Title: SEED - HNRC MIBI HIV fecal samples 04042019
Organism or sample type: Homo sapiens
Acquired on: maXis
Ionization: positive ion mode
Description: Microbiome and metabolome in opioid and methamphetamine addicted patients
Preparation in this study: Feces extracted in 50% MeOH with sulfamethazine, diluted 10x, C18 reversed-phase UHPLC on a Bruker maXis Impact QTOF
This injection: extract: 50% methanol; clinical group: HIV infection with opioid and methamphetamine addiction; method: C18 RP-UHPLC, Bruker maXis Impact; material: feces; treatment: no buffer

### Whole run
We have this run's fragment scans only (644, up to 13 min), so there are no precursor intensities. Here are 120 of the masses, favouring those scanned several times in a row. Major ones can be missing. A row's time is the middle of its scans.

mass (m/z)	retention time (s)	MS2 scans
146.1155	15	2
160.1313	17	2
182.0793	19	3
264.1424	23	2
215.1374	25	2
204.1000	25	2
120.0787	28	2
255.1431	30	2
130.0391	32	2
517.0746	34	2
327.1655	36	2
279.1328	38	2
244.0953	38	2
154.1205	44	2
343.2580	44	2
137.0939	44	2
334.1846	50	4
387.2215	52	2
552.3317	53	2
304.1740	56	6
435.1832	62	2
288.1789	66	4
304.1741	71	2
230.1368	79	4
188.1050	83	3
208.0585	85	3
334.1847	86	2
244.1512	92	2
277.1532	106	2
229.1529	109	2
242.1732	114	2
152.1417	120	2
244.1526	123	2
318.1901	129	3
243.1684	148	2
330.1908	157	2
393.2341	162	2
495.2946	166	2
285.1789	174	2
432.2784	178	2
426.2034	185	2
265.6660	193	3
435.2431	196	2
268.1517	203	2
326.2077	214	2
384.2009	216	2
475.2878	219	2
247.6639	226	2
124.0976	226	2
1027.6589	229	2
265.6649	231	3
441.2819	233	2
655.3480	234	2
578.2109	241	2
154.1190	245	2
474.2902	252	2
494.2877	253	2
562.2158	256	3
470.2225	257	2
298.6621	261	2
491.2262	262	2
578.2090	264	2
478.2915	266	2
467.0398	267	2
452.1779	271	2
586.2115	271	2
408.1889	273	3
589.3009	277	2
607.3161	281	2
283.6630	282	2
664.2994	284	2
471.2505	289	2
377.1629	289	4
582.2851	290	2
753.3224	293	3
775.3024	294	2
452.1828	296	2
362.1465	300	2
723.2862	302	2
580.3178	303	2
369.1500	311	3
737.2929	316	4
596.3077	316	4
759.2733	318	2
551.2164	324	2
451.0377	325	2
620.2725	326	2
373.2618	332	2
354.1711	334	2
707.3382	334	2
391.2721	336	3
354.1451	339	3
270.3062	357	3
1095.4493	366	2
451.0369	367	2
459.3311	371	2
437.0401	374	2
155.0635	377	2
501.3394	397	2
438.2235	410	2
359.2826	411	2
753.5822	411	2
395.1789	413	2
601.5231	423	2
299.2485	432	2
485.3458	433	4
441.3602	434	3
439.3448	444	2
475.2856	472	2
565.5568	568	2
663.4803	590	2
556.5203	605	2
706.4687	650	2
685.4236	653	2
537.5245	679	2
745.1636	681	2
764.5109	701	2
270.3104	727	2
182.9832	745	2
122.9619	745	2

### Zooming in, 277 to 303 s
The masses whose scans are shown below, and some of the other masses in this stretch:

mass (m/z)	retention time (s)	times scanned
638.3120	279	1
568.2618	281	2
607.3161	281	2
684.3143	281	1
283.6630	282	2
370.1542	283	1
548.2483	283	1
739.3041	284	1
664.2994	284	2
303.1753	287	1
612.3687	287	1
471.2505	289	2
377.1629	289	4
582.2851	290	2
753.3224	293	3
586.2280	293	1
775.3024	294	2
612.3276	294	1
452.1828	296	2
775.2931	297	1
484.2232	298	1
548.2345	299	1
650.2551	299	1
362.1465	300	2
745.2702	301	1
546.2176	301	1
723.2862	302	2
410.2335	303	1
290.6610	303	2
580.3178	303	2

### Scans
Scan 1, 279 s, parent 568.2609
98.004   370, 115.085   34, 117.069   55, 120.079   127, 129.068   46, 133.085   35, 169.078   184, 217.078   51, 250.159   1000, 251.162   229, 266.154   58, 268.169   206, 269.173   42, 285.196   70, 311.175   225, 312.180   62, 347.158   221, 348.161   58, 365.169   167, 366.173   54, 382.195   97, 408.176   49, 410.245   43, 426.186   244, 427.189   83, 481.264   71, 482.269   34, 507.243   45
C29H38N5O5S+; most likely C29H37N5O5S as [M+H]+. No structure assigned. Class: Carboxylic acids and derivatives.
Fragment ions:
- m/z 507.243 C28H35N4O3S+ (CH3NO2 lost)
- m/z 481.264 C27H37N4O2S+ (C2HNO3 lost)
- m/z 382.195 C22H28N3OS+
- m/z 365.169 C22H25N2OS+
- m/z 285.196 C18H25N2O+
- m/z 217.078 C12H13N2S+
- m/z 169.078 C8H13N2S+
- m/z 120.079 C8H10N+
- m/z 117.069 C9H9+
- m/z 98.004 C4H4NS+
Candidates for C29H37N5O5S [M+H]+, with the chance of each:
- CC(C)C(NC(N)=O)C(=O)NC(Cc1ccccc1)CC(O)C(Cc1ccccc1)NC(=O)OCc1cncs1 (in silico) 0.23
- none of these 0.77

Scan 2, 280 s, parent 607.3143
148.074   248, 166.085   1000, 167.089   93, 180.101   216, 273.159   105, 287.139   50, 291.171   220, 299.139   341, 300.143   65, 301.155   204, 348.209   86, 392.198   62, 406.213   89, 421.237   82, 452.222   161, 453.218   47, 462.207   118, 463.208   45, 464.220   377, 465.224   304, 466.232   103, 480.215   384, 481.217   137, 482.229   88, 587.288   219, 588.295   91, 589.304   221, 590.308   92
C33H43N4O7+; most likely C33H42N4O7 as [M+H]+. No structure assigned. Class: Tetrapyrroles and derivatives.
Fragment ions:
- m/z 589.304 C33H41N4O6+ (H2O lost)
- m/z 466.232 C26H32N3O5+
- m/z 465.224 C28H33O6+
- m/z 462.207 C31H28NO3+
- m/z 452.222 C30H30NO3+
- m/z 421.237 C27H33O4+
- m/z 406.213 C24H28N3O3+
- m/z 392.198 C23H26N3O3+
- m/z 348.209 C22H26N3O+
- m/z 301.155 C17H21N2O3+
- m/z 299.139 C17H19N2O3+
- m/z 291.171 C16H23N2O3+
- m/z 287.139 C16H19N2O3+
- m/z 273.159 C16H21N2O2+
- m/z 180.101 C10H14NO2+
- m/z 166.085 C9H12NO2+

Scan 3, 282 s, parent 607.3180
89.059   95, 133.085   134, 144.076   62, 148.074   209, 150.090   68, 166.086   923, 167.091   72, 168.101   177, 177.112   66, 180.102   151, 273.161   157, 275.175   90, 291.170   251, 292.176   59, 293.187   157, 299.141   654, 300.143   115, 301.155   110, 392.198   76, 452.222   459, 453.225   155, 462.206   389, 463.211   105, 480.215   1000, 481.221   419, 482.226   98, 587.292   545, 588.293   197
C33H43N4O7+; most likely C33H42N4O7 as [M+H]+. No structure assigned. Class: Tetrapyrroles and derivatives.
Fragment ions:
- m/z 462.206 C31H28NO3+
- m/z 452.222 C30H30NO3+
- m/z 392.198 C23H26N3O3+
- m/z 301.155 C17H21N2O3+
- m/z 293.187 C16H25N2O3+
- m/z 291.170 C16H23N2O3+
- m/z 275.175 C16H23N2O2+
- m/z 180.102 C10H14NO2+
- m/z 168.101 C9H14NO2+
- m/z 166.086 C9H12NO2+
- m/z 150.090 C9H12NO+
- m/z 144.076 C5H10N3O2+

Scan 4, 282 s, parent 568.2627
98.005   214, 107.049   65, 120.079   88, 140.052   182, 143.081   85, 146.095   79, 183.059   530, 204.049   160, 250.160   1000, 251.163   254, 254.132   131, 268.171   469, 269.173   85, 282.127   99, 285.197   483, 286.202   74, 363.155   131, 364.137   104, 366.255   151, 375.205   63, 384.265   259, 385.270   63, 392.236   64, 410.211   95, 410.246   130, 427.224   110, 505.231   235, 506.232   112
C29H38N5O5S+; most likely C29H37N5O5S as [M+H]+. No structure assigned. This scan alone may not settle the call.
Fragment ions:
- m/z 363.155 C22H23N2OS+
- m/z 254.132 C12H20N3OS+
- m/z 183.059 C8H11N2OS+
- m/z 146.095 C10H12N+
- m/z 143.081 C6H11N2O2+
- m/z 140.052 C7H10NS+
- m/z 120.079 C8H10N+
- m/z 107.049 C7H7O+
- m/z 98.005 C4H4NS+
Candidates for C29H37N5O5S [M+H]+, with the chance of each:
- CC(C)C(NC(N)=O)C(=O)NC(Cc1ccccc1)CC(O)C(Cc1ccccc1)NC(=O)OCc1cncs1 (in silico) 0.19
- none of these 0.81

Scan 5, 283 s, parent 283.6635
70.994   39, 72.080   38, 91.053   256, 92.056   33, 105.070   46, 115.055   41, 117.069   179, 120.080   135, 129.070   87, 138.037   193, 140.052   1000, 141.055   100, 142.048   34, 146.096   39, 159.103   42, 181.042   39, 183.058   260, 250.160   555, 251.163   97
Not annotated.

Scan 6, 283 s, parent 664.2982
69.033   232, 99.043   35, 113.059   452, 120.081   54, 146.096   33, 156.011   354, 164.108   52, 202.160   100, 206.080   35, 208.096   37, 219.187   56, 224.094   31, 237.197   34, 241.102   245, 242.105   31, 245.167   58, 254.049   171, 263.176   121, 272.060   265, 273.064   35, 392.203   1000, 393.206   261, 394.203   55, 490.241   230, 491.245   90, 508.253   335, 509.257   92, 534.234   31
Low-mass fragments fit 164.108 C10H14NO+, 120.081 C8H10N+.

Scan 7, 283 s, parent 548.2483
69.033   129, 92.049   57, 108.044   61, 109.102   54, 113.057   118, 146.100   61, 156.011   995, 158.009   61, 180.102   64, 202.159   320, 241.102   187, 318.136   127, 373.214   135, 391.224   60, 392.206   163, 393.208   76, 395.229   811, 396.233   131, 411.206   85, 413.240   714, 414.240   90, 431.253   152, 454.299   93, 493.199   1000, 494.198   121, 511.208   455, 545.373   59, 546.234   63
Low-mass fragments fit 109.102 C8H13+, 92.049 C6H6N+.

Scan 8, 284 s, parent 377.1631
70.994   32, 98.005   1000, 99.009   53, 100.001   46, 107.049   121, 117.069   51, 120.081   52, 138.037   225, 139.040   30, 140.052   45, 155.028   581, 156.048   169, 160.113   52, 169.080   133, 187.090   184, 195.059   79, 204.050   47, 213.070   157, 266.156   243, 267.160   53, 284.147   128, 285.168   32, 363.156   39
Low-mass fragments fit 160.113 C11H14N+, 120.081 C8H10N+.

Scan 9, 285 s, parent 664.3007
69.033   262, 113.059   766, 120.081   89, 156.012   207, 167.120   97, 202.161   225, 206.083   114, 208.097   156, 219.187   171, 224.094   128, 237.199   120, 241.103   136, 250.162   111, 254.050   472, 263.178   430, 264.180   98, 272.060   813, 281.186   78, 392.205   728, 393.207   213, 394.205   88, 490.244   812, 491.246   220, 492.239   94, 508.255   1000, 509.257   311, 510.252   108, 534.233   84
Low-mass fragments fit 120.081 C8H10N+.

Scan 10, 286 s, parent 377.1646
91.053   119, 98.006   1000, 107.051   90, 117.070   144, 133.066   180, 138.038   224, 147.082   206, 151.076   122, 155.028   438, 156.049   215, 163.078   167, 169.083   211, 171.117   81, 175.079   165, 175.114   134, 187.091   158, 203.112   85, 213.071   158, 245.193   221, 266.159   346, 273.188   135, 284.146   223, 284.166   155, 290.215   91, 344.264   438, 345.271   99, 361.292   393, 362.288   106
Low-mass fragments fit 171.117 C13H15+, 117.070 C9H9+.

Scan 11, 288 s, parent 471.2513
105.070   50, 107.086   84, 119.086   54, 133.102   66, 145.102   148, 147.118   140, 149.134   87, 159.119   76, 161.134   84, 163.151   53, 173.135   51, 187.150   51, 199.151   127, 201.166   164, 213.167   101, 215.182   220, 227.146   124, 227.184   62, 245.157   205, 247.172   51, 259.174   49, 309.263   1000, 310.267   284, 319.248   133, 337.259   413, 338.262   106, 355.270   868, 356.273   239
Low-mass fragments fit 149.134 C11H17+, 119.086 C9H11+, 107.086 C8H11+, 105.070 C8H9+.

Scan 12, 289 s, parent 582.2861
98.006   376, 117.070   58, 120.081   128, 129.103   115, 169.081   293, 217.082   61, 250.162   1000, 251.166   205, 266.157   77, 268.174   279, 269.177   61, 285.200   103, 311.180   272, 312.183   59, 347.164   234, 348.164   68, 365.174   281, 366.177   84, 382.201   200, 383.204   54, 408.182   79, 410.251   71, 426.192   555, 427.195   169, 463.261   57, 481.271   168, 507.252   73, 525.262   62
Low-mass fragments fit 120.081 C8H10N+, 117.070 C9H9+.

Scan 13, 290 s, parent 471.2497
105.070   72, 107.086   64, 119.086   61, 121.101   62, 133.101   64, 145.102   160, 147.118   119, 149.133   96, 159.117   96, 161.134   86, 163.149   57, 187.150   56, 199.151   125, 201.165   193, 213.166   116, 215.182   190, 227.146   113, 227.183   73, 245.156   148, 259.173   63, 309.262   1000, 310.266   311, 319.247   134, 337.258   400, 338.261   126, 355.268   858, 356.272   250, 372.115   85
Low-mass fragments fit 163.149 C12H19+, 159.117 C12H15+, 149.133 C11H17+, 145.102 C11H13+, 133.101 C10H13+, 121.101 C9H13+, 119.086 C9H11+, 107.086 C8H11+, 105.070 C8H9+.

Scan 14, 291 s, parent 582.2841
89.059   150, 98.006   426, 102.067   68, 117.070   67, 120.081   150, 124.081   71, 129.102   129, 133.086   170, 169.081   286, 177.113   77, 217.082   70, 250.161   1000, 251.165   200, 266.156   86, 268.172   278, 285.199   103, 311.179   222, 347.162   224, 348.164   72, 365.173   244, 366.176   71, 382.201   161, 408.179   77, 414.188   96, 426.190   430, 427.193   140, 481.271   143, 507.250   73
Low-mass fragments fit 120.081 C8H10N+, 117.070 C9H9+, 89.059 C4H9O2+.

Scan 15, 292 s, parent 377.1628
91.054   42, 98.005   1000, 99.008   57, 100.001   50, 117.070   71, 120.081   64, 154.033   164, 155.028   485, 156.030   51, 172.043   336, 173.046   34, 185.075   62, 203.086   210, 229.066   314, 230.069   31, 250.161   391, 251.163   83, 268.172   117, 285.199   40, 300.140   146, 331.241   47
Low-mass fragments fit 120.081 C8H10N+, 117.070 C9H9+.

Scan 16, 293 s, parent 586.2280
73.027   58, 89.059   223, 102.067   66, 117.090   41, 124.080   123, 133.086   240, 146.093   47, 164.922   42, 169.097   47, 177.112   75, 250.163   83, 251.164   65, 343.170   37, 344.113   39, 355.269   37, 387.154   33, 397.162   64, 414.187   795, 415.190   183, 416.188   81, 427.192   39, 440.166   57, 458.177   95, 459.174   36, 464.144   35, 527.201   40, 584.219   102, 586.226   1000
Low-mass fragments fit 89.059 C4H9O2+, 73.027 C3H5O2+.

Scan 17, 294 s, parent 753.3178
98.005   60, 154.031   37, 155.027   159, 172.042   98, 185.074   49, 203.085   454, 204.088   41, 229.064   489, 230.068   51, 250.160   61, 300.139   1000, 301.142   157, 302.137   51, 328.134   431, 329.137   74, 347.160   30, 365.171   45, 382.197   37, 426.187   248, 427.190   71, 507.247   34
Tentatively CC(C)C(NC(=O)N(C)Cc1csc(C(C)(O)CO)n1)C(=O)NC(Cc1ccccc1)CC(O)C(Cc1ccccc1)NC(=O)OCc1cncs1 (C37H48N6O7S2, [M+H]+). Class: Carboxylic acids and derivatives.
Fragment ions:
- m/z 185.074 C8H13N2OS+
- m/z 172.042 C7H10NO2S+
- m/z 155.027 C6H7N2OS+
- m/z 98.005 C4H4NS+
Candidates for C37H48N6O7S2 [M+H]+, with the chance of each:
- CC(C)C(NC(=O)N(C)Cc1csc(C(C)(O)CO)n1)C(=O)NC(Cc1ccccc1)CC(O)C(Cc1ccccc1)NC(=O)OCc1cncs1 0.63
- CC(C)C(NC(=O)N(C)Cc1csc(C(C)(C)OO)n1)C(=O)NC(Cc1ccccc1)CC(O)C(Cc1ccccc1)NC(=O)OCc1cncs1 0.08
- none of these 0.29

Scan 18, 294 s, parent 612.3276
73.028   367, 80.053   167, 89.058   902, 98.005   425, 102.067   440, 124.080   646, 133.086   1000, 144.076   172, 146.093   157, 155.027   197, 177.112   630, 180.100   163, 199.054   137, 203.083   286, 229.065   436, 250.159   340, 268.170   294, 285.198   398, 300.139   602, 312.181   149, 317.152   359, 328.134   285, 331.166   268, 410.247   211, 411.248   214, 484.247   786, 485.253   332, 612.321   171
Low-mass fragments fit 73.028 C3H5O2+.

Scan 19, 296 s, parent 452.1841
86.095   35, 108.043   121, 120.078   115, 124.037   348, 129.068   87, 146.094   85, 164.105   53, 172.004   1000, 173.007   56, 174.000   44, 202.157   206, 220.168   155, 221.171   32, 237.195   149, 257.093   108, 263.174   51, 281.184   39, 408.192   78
Tentative composition C21H30N3O6S+.
Fragment ions:
- m/z 408.192 C20H30N3O4S+ (CO2 lost)
- m/z 263.174 C15H23N2O2+
- m/z 257.093 C14H13N2O3+
- m/z 237.195 C14H25N2O+
- m/z 220.168 C14H22NO+

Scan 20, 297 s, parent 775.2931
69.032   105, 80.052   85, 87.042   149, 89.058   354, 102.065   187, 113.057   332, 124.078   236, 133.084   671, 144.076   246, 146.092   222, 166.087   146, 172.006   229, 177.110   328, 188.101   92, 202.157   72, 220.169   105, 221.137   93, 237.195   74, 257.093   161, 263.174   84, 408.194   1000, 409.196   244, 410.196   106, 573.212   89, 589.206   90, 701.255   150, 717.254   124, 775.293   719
Tentatively CC(C)C(NC(=O)N(C)Cc1csc(C(C)(O)CO)n1)C(=O)NC(Cc1ccccc1)CC(O)C(Cc1ccccc1)NC(=O)OCc1cncs1 (C37H48N6O7S2, [M+Na]+). This ion alone may not settle the call.
Fragment ions:
- m/z 775.293 C37H48N6NaO7S2+ (precursor)
- m/z 188.101 C5H15N3NaO3+
- m/z 172.006 C6H6NO3S+
- m/z 166.087 C9H12NO2+
- m/z 146.092 C5H12N3O2+
- m/z 144.076 C5H10N3O2+

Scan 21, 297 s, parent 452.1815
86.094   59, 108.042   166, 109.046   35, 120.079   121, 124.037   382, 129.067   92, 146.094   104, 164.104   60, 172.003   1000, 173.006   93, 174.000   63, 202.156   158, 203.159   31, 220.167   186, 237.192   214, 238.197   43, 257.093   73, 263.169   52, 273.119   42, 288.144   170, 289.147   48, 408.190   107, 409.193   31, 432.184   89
Tentative composition C21H30N3O6S+. Class: Benzene and substituted derivatives.
Fragment ions:
- m/z 288.144 C13H22NO6+
- m/z 202.156 C9H20N3O2+
- m/z 129.067 C5H9N2O2+
- m/z 120.079 C8H10N+

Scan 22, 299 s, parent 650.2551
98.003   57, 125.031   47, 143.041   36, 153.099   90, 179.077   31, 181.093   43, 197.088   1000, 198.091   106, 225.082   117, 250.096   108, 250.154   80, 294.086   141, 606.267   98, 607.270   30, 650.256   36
Tentative composition C30H40N3O13+.
Fragment ions:
- m/z 650.256 C30H40N3O13+ (precursor)
- m/z 606.267 C29H40N3O11+ (CO2 lost)
- m/z 294.086 C16H12N3O3+
- m/z 250.154 C13H20N3O2+
- m/z 250.096 C15H12N3O+

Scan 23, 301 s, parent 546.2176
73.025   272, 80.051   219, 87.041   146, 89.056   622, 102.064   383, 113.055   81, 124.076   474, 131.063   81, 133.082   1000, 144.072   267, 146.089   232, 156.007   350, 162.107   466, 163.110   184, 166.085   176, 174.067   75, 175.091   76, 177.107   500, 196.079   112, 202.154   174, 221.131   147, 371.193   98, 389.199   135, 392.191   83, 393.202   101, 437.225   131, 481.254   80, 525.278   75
Tentative composition C24H36NO13+. This spectrum alone may not be enough to confirm it. Some main peaks are unassigned, so the spectrum may be mixed.

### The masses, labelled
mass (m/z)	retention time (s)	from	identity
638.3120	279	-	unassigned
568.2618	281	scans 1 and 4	probably C29H37N5O5S [M+H]+
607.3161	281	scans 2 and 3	probably C33H42N4O7 [M+H]+
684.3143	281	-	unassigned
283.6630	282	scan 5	unassigned
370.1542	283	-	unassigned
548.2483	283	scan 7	unassigned
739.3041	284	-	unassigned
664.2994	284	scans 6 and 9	unassigned
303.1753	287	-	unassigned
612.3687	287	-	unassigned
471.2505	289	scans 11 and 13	unassigned
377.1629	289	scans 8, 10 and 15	unassigned
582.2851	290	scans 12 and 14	unassigned
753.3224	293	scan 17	tentatively CC(C)C(NC(=O)N(C)Cc1csc(C(C)(O)CO)n1)C(=O)NC(Cc1ccccc1)CC(O)C(Cc1ccccc1)NC(=O)OCc1cncs1, C37H48N6O7S2 [M+H]+
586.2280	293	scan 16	unassigned
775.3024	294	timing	probably [M+Na]+ of the molecule that gives 753.3224 (C37H48N6O7S2)
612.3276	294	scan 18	unassigned
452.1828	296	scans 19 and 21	tentatively C21H30N3O6S+
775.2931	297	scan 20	tentatively CC(C)C(NC(=O)N(C)Cc1csc(C(C)(O)CO)n1)C(=O)NC(Cc1ccccc1)CC(O)C(Cc1ccccc1)NC(=O)OCc1cncs1, C37H48N6O7S2 [M+Na]+
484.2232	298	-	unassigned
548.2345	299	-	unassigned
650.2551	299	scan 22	tentatively C30H40N3O13+
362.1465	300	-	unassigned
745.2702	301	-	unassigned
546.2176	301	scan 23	tentatively C24H36NO13+ (the spectrum may be mixed)
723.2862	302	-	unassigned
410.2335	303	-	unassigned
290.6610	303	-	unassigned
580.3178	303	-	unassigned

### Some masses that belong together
- At 293 s, 2 masses probably come from one molecule, tentatively CC(C)C(NC(=O)N(C)Cc1csc(C(C)(O)CO)n1)C(=O)NC(Cc1ccccc1)CC(O)C(Cc1ccccc1)NC(=O)OCc1cncs1 (C37H48N6O7S2): 753.3224 [M+H]+ and 775.3024 [M+Na]+.